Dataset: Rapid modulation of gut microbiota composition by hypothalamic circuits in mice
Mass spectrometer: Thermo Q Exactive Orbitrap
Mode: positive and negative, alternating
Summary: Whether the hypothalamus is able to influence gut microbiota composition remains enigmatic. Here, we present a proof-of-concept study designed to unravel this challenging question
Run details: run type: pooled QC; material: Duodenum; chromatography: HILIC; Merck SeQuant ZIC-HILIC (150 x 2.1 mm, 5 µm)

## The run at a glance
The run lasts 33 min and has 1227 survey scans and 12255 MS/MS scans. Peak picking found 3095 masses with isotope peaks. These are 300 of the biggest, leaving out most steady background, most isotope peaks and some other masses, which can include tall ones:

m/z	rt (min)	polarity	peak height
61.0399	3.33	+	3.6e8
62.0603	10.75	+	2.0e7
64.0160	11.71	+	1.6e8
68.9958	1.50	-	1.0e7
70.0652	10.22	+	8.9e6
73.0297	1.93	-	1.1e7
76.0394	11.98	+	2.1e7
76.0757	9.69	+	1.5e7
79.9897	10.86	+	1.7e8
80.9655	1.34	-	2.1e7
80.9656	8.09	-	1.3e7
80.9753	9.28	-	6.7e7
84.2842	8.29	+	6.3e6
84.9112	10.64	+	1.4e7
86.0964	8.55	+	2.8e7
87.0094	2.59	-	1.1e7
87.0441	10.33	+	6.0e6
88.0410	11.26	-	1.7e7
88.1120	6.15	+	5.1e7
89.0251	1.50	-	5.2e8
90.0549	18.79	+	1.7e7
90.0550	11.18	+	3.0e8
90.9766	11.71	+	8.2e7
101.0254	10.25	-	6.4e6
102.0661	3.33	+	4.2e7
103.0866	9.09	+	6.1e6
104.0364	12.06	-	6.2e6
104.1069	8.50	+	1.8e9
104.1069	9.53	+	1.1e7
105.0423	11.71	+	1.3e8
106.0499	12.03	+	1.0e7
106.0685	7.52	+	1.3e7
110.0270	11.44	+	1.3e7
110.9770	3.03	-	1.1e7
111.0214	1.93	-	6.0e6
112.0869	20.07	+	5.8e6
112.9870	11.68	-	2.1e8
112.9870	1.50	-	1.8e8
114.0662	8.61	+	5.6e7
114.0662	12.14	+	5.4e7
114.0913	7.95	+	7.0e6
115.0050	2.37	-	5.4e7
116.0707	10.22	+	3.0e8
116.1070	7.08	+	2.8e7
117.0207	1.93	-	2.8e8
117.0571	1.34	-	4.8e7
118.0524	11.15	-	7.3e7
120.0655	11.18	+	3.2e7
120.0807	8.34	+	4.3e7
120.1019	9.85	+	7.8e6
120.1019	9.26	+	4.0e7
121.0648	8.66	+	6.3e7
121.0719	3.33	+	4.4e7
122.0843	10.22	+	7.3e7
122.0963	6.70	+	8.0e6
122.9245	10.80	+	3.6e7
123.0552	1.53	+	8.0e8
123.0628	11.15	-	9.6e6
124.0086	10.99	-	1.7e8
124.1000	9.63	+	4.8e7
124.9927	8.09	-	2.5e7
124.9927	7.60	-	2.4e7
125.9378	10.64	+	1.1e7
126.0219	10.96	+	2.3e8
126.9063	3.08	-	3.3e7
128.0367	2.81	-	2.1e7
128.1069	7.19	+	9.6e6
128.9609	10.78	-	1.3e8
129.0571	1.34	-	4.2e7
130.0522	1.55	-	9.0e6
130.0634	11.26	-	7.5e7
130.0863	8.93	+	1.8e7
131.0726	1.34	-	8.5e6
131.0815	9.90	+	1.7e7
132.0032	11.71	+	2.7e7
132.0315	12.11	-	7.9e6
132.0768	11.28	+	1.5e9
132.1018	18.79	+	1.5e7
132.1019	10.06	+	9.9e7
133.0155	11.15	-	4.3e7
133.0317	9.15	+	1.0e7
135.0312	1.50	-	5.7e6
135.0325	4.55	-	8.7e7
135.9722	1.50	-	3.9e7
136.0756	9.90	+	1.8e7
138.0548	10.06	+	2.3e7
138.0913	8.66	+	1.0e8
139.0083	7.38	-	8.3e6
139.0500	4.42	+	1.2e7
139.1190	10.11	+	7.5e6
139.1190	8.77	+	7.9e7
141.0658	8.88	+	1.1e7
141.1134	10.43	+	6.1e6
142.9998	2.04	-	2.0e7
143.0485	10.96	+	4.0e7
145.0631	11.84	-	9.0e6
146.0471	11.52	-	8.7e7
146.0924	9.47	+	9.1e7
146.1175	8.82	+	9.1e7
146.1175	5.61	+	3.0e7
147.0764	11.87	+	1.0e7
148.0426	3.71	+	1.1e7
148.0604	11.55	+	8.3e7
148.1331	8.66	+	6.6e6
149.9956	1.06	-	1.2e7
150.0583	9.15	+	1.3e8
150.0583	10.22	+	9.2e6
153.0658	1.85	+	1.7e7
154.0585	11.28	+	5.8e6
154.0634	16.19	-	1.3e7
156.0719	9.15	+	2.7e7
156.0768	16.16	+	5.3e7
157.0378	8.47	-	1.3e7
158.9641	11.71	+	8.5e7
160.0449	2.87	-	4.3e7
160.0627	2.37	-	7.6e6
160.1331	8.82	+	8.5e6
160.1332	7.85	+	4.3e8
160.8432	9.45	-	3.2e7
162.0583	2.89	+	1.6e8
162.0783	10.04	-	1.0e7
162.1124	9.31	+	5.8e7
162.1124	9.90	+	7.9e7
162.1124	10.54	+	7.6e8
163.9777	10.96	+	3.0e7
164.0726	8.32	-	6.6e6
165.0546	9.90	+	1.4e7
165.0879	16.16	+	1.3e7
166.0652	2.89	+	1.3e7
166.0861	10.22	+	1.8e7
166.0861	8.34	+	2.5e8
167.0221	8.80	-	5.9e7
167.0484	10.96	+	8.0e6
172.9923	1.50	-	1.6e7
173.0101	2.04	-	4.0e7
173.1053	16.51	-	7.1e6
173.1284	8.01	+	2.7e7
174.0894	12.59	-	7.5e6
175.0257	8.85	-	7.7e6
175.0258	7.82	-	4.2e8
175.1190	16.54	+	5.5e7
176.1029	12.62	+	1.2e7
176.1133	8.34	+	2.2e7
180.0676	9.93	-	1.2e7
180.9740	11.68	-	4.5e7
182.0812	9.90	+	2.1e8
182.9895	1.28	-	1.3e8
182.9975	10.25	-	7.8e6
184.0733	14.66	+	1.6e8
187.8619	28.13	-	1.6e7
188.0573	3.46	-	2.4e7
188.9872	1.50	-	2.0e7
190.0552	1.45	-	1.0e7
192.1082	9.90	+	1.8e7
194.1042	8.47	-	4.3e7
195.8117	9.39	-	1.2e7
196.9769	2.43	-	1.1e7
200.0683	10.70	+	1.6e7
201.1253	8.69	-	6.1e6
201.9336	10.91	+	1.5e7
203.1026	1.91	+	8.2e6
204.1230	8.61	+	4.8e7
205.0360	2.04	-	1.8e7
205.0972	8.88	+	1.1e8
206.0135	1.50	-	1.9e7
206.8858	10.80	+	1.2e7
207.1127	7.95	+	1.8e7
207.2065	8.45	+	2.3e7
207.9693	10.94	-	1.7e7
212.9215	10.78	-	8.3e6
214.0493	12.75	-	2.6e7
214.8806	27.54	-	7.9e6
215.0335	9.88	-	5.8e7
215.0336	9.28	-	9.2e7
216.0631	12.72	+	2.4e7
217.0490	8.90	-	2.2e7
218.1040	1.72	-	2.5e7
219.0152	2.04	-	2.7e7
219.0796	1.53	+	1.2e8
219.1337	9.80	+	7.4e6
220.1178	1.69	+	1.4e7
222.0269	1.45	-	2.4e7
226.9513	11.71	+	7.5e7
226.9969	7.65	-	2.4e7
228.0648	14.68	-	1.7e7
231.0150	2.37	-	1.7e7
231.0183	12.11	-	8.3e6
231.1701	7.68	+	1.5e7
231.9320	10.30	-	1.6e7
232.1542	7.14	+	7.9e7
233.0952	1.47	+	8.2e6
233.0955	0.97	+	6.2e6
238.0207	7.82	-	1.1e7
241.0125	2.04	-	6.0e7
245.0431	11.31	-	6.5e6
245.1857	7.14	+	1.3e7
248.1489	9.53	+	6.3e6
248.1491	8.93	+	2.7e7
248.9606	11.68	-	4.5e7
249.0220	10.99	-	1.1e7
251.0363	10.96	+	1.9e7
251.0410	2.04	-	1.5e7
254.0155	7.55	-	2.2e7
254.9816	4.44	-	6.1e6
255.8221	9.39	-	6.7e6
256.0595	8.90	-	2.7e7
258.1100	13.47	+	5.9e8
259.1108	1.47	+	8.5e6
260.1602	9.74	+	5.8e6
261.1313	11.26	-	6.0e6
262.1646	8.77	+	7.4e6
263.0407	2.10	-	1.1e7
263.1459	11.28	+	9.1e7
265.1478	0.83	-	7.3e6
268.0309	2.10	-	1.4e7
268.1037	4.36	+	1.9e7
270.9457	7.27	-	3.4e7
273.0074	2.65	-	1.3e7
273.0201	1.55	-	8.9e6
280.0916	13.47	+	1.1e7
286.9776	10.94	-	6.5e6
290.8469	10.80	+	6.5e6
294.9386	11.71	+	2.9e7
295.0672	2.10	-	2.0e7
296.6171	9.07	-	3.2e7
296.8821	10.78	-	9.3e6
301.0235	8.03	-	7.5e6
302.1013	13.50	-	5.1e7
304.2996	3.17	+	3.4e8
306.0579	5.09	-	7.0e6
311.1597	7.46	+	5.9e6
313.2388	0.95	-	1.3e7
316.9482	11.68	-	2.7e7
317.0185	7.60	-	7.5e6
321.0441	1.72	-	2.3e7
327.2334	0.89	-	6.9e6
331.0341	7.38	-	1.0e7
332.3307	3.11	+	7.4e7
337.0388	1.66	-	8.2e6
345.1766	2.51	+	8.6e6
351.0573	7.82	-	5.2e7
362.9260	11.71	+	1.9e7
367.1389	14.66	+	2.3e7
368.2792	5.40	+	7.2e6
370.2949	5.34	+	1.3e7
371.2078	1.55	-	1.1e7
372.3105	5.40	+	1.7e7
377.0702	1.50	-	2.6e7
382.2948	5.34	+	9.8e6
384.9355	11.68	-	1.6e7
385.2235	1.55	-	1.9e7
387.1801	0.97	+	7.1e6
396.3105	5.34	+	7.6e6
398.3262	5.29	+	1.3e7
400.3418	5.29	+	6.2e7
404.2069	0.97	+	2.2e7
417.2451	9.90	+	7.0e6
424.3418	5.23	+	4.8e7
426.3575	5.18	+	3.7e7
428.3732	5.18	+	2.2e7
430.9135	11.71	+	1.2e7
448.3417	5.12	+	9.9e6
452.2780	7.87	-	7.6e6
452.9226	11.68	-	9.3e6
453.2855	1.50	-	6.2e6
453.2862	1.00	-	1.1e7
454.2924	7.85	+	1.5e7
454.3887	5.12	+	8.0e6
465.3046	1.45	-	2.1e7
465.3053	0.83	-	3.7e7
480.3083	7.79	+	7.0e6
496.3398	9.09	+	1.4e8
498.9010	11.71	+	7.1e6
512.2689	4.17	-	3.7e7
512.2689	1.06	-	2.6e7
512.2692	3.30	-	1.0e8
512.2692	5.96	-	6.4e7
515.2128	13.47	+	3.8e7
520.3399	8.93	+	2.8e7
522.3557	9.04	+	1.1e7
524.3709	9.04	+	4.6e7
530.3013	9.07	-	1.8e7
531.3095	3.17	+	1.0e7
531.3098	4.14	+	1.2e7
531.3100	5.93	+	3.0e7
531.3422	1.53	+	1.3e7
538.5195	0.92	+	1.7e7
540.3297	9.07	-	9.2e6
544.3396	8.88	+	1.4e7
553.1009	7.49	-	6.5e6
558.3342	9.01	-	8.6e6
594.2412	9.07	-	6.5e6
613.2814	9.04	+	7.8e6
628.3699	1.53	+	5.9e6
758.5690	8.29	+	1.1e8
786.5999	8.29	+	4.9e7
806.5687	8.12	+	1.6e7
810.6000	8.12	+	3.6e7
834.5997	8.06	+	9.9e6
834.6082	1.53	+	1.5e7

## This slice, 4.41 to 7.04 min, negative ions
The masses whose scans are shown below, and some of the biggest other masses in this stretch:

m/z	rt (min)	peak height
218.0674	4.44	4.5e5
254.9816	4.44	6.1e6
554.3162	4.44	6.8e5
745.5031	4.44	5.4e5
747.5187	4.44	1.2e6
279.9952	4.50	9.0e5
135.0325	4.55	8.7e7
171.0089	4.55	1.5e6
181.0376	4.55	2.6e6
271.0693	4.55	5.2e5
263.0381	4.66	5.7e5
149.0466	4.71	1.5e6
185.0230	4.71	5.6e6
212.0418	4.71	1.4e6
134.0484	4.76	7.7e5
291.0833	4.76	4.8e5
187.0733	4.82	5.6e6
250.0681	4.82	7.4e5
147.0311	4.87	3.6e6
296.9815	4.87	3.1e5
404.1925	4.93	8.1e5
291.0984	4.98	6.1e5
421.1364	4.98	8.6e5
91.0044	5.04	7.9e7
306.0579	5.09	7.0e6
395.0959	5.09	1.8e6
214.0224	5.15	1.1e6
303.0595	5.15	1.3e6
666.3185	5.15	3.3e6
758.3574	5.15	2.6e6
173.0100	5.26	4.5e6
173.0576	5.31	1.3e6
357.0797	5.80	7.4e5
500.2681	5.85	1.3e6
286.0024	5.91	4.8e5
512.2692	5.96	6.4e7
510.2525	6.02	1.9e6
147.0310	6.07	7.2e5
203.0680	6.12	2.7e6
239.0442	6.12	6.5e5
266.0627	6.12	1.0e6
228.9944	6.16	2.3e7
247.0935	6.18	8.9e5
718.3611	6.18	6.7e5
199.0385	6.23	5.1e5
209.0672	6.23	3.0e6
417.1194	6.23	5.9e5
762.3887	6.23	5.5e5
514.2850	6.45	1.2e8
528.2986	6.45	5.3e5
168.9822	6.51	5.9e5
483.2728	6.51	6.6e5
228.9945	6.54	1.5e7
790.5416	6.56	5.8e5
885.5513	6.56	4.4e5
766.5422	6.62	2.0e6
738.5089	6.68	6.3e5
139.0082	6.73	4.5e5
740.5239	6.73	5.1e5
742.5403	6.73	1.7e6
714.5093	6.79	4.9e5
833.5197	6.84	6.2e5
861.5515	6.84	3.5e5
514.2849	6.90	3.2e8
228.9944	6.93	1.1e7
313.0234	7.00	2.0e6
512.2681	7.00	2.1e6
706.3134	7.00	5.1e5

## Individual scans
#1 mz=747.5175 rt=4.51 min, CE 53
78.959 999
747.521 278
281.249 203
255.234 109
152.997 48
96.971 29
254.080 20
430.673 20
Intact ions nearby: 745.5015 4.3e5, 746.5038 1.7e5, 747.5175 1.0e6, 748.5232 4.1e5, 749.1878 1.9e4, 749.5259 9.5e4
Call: Fragments: 281.249 C18H33O2-, 255.234 C16H31O2-, 152.997 C3H6O5P-, 78.959 O3P-. The fragments point to phosphatidylglycerol (or its isomer BMP): PG 16:0_18:1, C40H77O10P, [M-H]-.

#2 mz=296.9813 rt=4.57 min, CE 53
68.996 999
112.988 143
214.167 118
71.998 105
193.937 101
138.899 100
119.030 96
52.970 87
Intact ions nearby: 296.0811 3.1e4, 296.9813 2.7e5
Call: Tentative composition C5H4F6NaO6-. This ion alone may not settle the call. Estimated probability 0.89.

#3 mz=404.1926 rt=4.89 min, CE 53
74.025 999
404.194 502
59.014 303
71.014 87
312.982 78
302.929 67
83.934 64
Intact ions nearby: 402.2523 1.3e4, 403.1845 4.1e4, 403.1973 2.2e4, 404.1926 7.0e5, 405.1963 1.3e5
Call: Assigned product ions: 74.025 C2H4NO2-, 71.014 C3H3O2-, 59.014 C2H3O2-. Tentative composition C18H30NO9-. Estimated probability 0.65.

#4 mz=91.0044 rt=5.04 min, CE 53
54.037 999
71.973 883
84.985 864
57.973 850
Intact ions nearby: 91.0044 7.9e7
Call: Likely inorganic or metal-containing ion. Estimated probability 0.65.

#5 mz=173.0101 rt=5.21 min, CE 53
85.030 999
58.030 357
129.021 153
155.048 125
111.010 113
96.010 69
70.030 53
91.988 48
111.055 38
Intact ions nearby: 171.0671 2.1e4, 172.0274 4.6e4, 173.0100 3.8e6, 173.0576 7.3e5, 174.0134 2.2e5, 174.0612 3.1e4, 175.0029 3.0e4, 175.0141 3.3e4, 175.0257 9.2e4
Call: C6H5O6-; most likely C6H6O6 as [M-H]-. No structure assigned. Estimated probability 0.90.
Structure candidates for C6H6O6 [M-H]-, most likely first:
28% Aconitic acid, O=C(O)C=C(CC(=O)O)C(=O)O
72% something else

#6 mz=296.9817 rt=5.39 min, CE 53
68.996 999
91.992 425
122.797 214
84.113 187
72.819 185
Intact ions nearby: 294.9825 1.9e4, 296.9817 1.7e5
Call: Tentative composition C5H4F6NaO6-. This ion alone may not settle the call. Estimated probability 0.54.

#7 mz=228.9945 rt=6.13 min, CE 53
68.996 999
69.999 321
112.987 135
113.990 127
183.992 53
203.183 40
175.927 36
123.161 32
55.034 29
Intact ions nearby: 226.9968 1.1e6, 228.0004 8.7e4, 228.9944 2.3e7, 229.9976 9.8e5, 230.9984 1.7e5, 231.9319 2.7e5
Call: The ion is C4H3F6O4-. This scan alone may not settle the call. Estimated probability 0.96.

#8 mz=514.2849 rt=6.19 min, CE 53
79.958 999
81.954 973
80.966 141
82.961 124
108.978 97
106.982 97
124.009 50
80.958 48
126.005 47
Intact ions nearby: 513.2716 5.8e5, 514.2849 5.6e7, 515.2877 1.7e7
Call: Fragment formulas: 126.005 CH4NO6-, 80.966 HO3S-. C26H44NO7S-; most likely C26H45NO7S as [M-H]-. No structure assigned. Estimated probability 0.85. Class: Steroids and steroid derivatives.
Structure candidates for C26H45NO7S [M-H]-, most likely first:
7% taurohyocholic acid, CC(CCC(=O)NCCS(=O)(=O)O)C1CCC2C3C(O)C(O)C4CC(O)CCC4(C)C3CCC12C
6% Taurocholic acid, CC(CCC(=O)NCCS(=O)(=O)O)C1CCC2C3C(O)CC4CC(O)CCC4(C)C3CC(O)C12C
4% CC(CCC(=O)NCCS(=O)(=O)O)C1CCC2C3(O)CCC4CC(O)CCC4(C)C3CC(O)C12C
83% something else

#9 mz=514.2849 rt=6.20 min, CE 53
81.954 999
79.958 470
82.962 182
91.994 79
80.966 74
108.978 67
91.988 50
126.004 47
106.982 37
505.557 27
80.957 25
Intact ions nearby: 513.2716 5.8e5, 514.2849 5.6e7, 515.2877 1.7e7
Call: Fragment formulas: 126.004 CH4NO6-, 80.966 HO3S-. Tentative composition C26H44NO7S-. Some main peaks are unassigned, so the spectrum may be mixed.

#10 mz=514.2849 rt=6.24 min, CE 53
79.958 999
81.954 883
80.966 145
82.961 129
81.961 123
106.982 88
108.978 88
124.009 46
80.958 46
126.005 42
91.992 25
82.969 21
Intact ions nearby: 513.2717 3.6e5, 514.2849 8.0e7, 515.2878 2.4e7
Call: Assigned ions: 126.005 CH4NO6-, 80.966 HO3S-. C26H44NO7S-; most likely C26H45NO7S as [M-H]-. No structure assigned. Estimated probability 0.85.
Structure candidates for C26H45NO7S [M-H]-, most likely first:
7% taurohyocholic acid, CC(CCC(=O)NCCS(=O)(=O)O)C1CCC2C3C(O)C(O)C4CC(O)CCC4(C)C3CCC12C
6% Taurocholic acid, CC(CCC(=O)NCCS(=O)(=O)O)C1CCC2C3C(O)CC4CC(O)CCC4(C)C3CC(O)C12C
4% CC(CCC(=O)NCCS(=O)(=O)O)C1CCC2C3(O)CCC4CC(O)CCC4(C)C3CC(O)C12C
83% something else

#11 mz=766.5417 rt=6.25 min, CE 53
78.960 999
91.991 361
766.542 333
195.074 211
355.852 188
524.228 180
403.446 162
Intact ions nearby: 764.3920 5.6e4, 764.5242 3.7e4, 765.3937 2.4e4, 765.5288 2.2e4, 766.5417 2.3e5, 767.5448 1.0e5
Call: Tentative composition C43H77NO8P-. This scan alone may not settle the call. Estimated probability 0.75.

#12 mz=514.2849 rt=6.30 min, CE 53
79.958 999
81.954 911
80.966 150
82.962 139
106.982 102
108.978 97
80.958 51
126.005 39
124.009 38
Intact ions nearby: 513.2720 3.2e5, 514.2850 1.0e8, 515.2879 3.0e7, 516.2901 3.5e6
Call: Likely Taurocholic acid, CC(CCC(=O)NCCS(=O)(=O)O)C1CCC2C3C(O)CC4CC(O)CCC4(C)C3CC(O)C12C or a close isomer (C26H45NO7S, [M-H]-).

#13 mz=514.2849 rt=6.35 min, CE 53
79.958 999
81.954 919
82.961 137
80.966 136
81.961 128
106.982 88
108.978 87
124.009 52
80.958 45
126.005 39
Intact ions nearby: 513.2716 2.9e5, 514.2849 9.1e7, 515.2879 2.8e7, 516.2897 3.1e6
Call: Likely Taurocholic acid, CC(CCC(=O)NCCS(=O)(=O)O)C1CCC2C3C(O)CC4CC(O)CCC4(C)C3CC(O)C12C or a close isomer (C26H45NO7S, [M-H]-). Some main peaks are unassigned, so the spectrum may be mixed.

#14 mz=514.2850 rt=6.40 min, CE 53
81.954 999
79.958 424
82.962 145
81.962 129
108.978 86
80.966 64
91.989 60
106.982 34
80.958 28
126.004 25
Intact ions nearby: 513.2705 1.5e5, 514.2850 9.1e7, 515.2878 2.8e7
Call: Tentative composition C26H44NO7S-. Some main peaks are unassigned, so the spectrum may be mixed.

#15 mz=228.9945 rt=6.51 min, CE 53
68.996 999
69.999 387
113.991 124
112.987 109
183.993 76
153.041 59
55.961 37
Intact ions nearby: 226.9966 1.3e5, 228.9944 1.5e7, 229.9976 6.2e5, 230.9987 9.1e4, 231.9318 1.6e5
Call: The ion is C4H3F6O4-. This scan alone may not settle the call. Estimated probability 0.97.

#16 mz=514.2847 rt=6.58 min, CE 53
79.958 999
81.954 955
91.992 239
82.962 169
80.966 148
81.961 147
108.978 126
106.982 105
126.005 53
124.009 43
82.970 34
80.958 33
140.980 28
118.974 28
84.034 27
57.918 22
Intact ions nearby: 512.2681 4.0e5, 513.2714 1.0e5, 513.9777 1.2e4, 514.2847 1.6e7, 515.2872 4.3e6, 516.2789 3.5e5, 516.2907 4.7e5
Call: Fragments: 126.005 CH4NO6-, 80.966 HO3S-. Likely Taurocholic acid, CC(CCC(=O)NCCS(=O)(=O)O)C1CCC2C3C(O)CC4CC(O)CCC4(C)C3CC(O)C12C or a close isomer (C26H45NO7S, [M-H]-).

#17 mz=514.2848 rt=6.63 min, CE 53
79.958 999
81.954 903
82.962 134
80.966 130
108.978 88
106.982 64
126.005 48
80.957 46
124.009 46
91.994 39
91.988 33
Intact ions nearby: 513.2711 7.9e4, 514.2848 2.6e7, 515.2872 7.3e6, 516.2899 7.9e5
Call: Fragments: 126.005 CH4NO6-, 80.966 HO3S-. C26H44NO7S-; most likely C26H45NO7S as [M-H]-. No structure assigned. Estimated probability 0.85. Class: Steroids and steroid derivatives.
Structure candidates for C26H45NO7S [M-H]-, most likely first:
7% taurohyocholic acid, CC(CCC(=O)NCCS(=O)(=O)O)C1CCC2C3C(O)C(O)C4CC(O)CCC4(C)C3CCC12C
6% Taurocholic acid, CC(CCC(=O)NCCS(=O)(=O)O)C1CCC2C3C(O)CC4CC(O)CCC4(C)C3CC(O)C12C
4% CC(CCC(=O)NCCS(=O)(=O)O)C1CCC2C3(O)CCC4CC(O)CCC4(C)C3CC(O)C12C
83% something else

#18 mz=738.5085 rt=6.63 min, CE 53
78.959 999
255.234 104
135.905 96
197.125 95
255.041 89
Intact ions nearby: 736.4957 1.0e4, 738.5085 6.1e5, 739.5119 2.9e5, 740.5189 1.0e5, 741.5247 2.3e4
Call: Peaks explained: 255.234 C16H31O2-, 78.959 O3P-. Tentative composition C41H73NO8P-. Estimated probability 0.53.
Structure candidates for C41H74NO8P [M-H]-, most likely first:
12% CCCCCC=CCC=CCC=CCC=CCCCC(=O)NCCOP(=O)(O)OCC(O)COC(=O)CCCCCCCCCCCCCCC
88% something else

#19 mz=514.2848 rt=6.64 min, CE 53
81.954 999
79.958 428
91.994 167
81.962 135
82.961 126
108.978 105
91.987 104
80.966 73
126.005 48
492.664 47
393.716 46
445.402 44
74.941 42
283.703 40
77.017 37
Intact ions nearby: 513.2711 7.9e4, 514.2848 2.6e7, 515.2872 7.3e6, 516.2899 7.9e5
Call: Assigned ions: 126.005 CH4NO6-, 80.966 HO3S-. Tentative composition C26H44NO7S-. Some main peaks are unassigned, so the spectrum may be mixed.

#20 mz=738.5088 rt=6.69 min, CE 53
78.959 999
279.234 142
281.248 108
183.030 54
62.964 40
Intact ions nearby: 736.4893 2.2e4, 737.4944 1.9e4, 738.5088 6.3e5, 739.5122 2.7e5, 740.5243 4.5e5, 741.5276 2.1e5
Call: Tentative composition C41H73NO8P-. This scan alone may not settle the call. Estimated probability 0.81.

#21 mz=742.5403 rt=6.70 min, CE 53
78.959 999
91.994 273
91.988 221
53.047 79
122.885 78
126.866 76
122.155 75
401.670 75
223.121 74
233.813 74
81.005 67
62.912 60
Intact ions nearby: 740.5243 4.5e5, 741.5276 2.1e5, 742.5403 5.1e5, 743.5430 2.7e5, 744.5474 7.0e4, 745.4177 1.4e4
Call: Tentative composition C41H77NO8P-. This scan alone may not settle the call. Estimated probability 0.79.

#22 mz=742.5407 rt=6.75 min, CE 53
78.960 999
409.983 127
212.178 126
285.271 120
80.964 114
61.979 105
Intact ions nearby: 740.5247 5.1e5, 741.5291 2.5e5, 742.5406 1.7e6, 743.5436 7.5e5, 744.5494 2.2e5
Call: Tentative composition C41H77NO8P-. This scan alone may not settle the call. Estimated probability 0.81.

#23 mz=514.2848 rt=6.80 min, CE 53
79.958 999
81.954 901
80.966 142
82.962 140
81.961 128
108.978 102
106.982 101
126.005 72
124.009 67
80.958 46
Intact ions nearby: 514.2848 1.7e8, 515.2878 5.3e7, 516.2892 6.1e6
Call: Assigned product ions: 126.005 CH4NO6-, 80.966 HO3S-. Likely Taurocholic acid, CC(CCC(=O)NCCS(=O)(=O)O)C1CCC2C3C(O)CC4CC(O)CCC4(C)C3CC(O)C12C or a close isomer (C26H45NO7S, [M-H]-).

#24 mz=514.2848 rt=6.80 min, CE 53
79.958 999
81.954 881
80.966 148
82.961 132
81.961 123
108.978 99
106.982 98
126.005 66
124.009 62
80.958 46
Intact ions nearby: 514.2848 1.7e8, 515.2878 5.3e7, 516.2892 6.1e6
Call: Assigned ions: 126.005 CH4NO6-, 80.966 HO3S-. C26H44NO7S-; most likely C26H45NO7S as [M-H]-. No structure assigned. Estimated probability 0.85. Class: Steroids and steroid derivatives.
Structure candidates for C26H45NO7S [M-H]-, most likely first:
7% taurohyocholic acid, CC(CCC(=O)NCCS(=O)(=O)O)C1CCC2C3C(O)C(O)C4CC(O)CCC4(C)C3CCC12C
6% Taurocholic acid, CC(CCC(=O)NCCS(=O)(=O)O)C1CCC2C3C(O)CC4CC(O)CCC4(C)C3CC(O)C12C
4% CC(CCC(=O)NCCS(=O)(=O)O)C1CCC2C3(O)CCC4CC(O)CCC4(C)C3CC(O)C12C
83% something else

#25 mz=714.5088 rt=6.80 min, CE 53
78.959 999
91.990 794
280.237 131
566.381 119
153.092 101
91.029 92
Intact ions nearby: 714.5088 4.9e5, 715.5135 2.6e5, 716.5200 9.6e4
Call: Candidate ion formulas, none certain: C39H73NO8P-, score 0.40.

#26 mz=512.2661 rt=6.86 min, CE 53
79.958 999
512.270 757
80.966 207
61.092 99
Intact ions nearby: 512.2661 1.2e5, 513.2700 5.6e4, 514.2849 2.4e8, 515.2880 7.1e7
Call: Tentative composition C26H42NO7S-. Estimated probability 0.79. Class: Steroids and steroid derivatives.

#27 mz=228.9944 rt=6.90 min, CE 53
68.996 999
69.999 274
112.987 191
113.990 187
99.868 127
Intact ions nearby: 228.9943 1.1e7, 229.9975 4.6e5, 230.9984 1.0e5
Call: The ion is C4H3F6O4-. Estimated probability 0.97. Class: Organooxygen compounds. This scan alone may not settle the call.

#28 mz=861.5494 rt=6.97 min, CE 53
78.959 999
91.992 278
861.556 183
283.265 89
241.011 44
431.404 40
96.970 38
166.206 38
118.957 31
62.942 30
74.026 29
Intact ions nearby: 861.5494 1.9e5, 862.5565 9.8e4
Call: Tentative composition C45H82O13P-. The call may need more than this one scan. Estimated probability 0.61.

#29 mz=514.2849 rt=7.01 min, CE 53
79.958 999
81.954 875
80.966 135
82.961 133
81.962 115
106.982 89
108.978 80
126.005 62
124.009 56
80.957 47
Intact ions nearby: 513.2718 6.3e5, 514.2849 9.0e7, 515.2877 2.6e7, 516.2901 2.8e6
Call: Fragment formulas: 126.005 CH4NO6-, 80.966 HO3S-. C26H44NO7S-; most likely C26H45NO7S as [M-H]-. No structure assigned. Estimated probability 0.85. Class: Steroids and steroid derivatives.
Structure candidates for C26H45NO7S [M-H]-, most likely first:
7% taurohyocholic acid, CC(CCC(=O)NCCS(=O)(=O)O)C1CCC2C3C(O)C(O)C4CC(O)CCC4(C)C3CCC12C
6% Taurocholic acid, CC(CCC(=O)NCCS(=O)(=O)O)C1CCC2C3C(O)CC4CC(O)CCC4(C)C3CC(O)C12C
4% CC(CCC(=O)NCCS(=O)(=O)O)C1CCC2C3(O)CCC4CC(O)CCC4(C)C3CC(O)C12C
83% something else

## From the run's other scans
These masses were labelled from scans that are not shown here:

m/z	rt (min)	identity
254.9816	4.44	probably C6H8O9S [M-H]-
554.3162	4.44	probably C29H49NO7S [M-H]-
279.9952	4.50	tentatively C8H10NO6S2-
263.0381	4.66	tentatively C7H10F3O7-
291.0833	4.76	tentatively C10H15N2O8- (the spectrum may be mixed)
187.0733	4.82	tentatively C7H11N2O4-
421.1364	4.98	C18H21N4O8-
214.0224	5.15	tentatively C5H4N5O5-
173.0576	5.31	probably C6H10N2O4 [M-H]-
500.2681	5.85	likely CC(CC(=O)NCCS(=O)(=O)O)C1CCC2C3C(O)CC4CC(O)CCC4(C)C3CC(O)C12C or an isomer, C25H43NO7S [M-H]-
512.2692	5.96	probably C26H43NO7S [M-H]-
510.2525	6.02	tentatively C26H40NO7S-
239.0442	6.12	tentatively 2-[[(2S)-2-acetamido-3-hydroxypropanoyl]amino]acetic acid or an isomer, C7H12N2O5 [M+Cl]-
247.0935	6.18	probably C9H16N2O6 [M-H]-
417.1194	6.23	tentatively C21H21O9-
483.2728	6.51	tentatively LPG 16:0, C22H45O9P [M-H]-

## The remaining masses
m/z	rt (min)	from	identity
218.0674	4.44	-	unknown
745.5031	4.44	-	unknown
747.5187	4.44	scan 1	PG 16:0_18:1 or its isomer BMP, C40H77O10P [M-H]-
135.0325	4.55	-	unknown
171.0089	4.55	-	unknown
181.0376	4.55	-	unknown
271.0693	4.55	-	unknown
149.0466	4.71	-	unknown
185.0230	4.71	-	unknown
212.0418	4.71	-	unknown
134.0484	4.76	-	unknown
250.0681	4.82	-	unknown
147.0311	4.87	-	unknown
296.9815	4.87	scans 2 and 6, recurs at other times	tentatively C5H4F6NaO6- (perhaps background, or a peak's tail)
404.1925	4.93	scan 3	tentatively C18H30NO9-
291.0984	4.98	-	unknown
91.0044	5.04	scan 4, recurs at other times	probably an inorganic or metal-containing ion (perhaps background, or a peak's tail)
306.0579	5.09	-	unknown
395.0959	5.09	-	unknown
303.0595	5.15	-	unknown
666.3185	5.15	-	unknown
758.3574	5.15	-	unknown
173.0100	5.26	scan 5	probably C6H6O6 [M-H]-
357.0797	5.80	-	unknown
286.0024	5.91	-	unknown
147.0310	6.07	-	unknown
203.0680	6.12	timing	probably [M-H]- of the molecule that gives 239.0442 (C7H12N2O5)
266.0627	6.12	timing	probably [M+NO3]- of the molecule that gives 239.0442 (C7H12N2O5)
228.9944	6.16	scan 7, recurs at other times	probably C4H3F6O4- (perhaps background, or a peak's tail)
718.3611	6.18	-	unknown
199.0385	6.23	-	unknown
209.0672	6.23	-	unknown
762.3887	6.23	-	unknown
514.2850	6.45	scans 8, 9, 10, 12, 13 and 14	likely Taurocholic acid or an isomer, C26H45NO7S [M-H]-
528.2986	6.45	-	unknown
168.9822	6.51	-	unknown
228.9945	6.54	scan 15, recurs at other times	probably C4H3F6O4- (perhaps background, or a peak's tail)
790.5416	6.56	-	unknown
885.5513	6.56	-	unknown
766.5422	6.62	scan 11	tentatively C43H77NO8P-
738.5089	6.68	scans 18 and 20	tentatively C41H73NO8P-
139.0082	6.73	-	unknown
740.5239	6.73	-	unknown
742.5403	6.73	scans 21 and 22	tentatively C41H77NO8P-
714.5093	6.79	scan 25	unknown
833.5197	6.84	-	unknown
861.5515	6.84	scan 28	tentatively C45H82O13P-
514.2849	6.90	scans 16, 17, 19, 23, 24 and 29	likely Taurocholic acid or an isomer, C26H45NO7S [M-H]-
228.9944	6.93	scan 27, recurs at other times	probably C4H3F6O4- (perhaps background, or a peak's tail)
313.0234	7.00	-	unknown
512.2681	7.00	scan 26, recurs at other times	tentatively C26H42NO7S- (perhaps background, or a peak's tail)
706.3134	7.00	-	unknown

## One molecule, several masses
- At 6.12 min, 3 masses probably come from one molecule, tentatively 2-[[(2S)-2-acetamido-3-hydroxypropanoyl]amino]acetic acid or an isomer (C7H12N2O5): 239.0442 [M+Cl]-, 203.0680 [M-H]- and 266.0627 [M+NO3]-.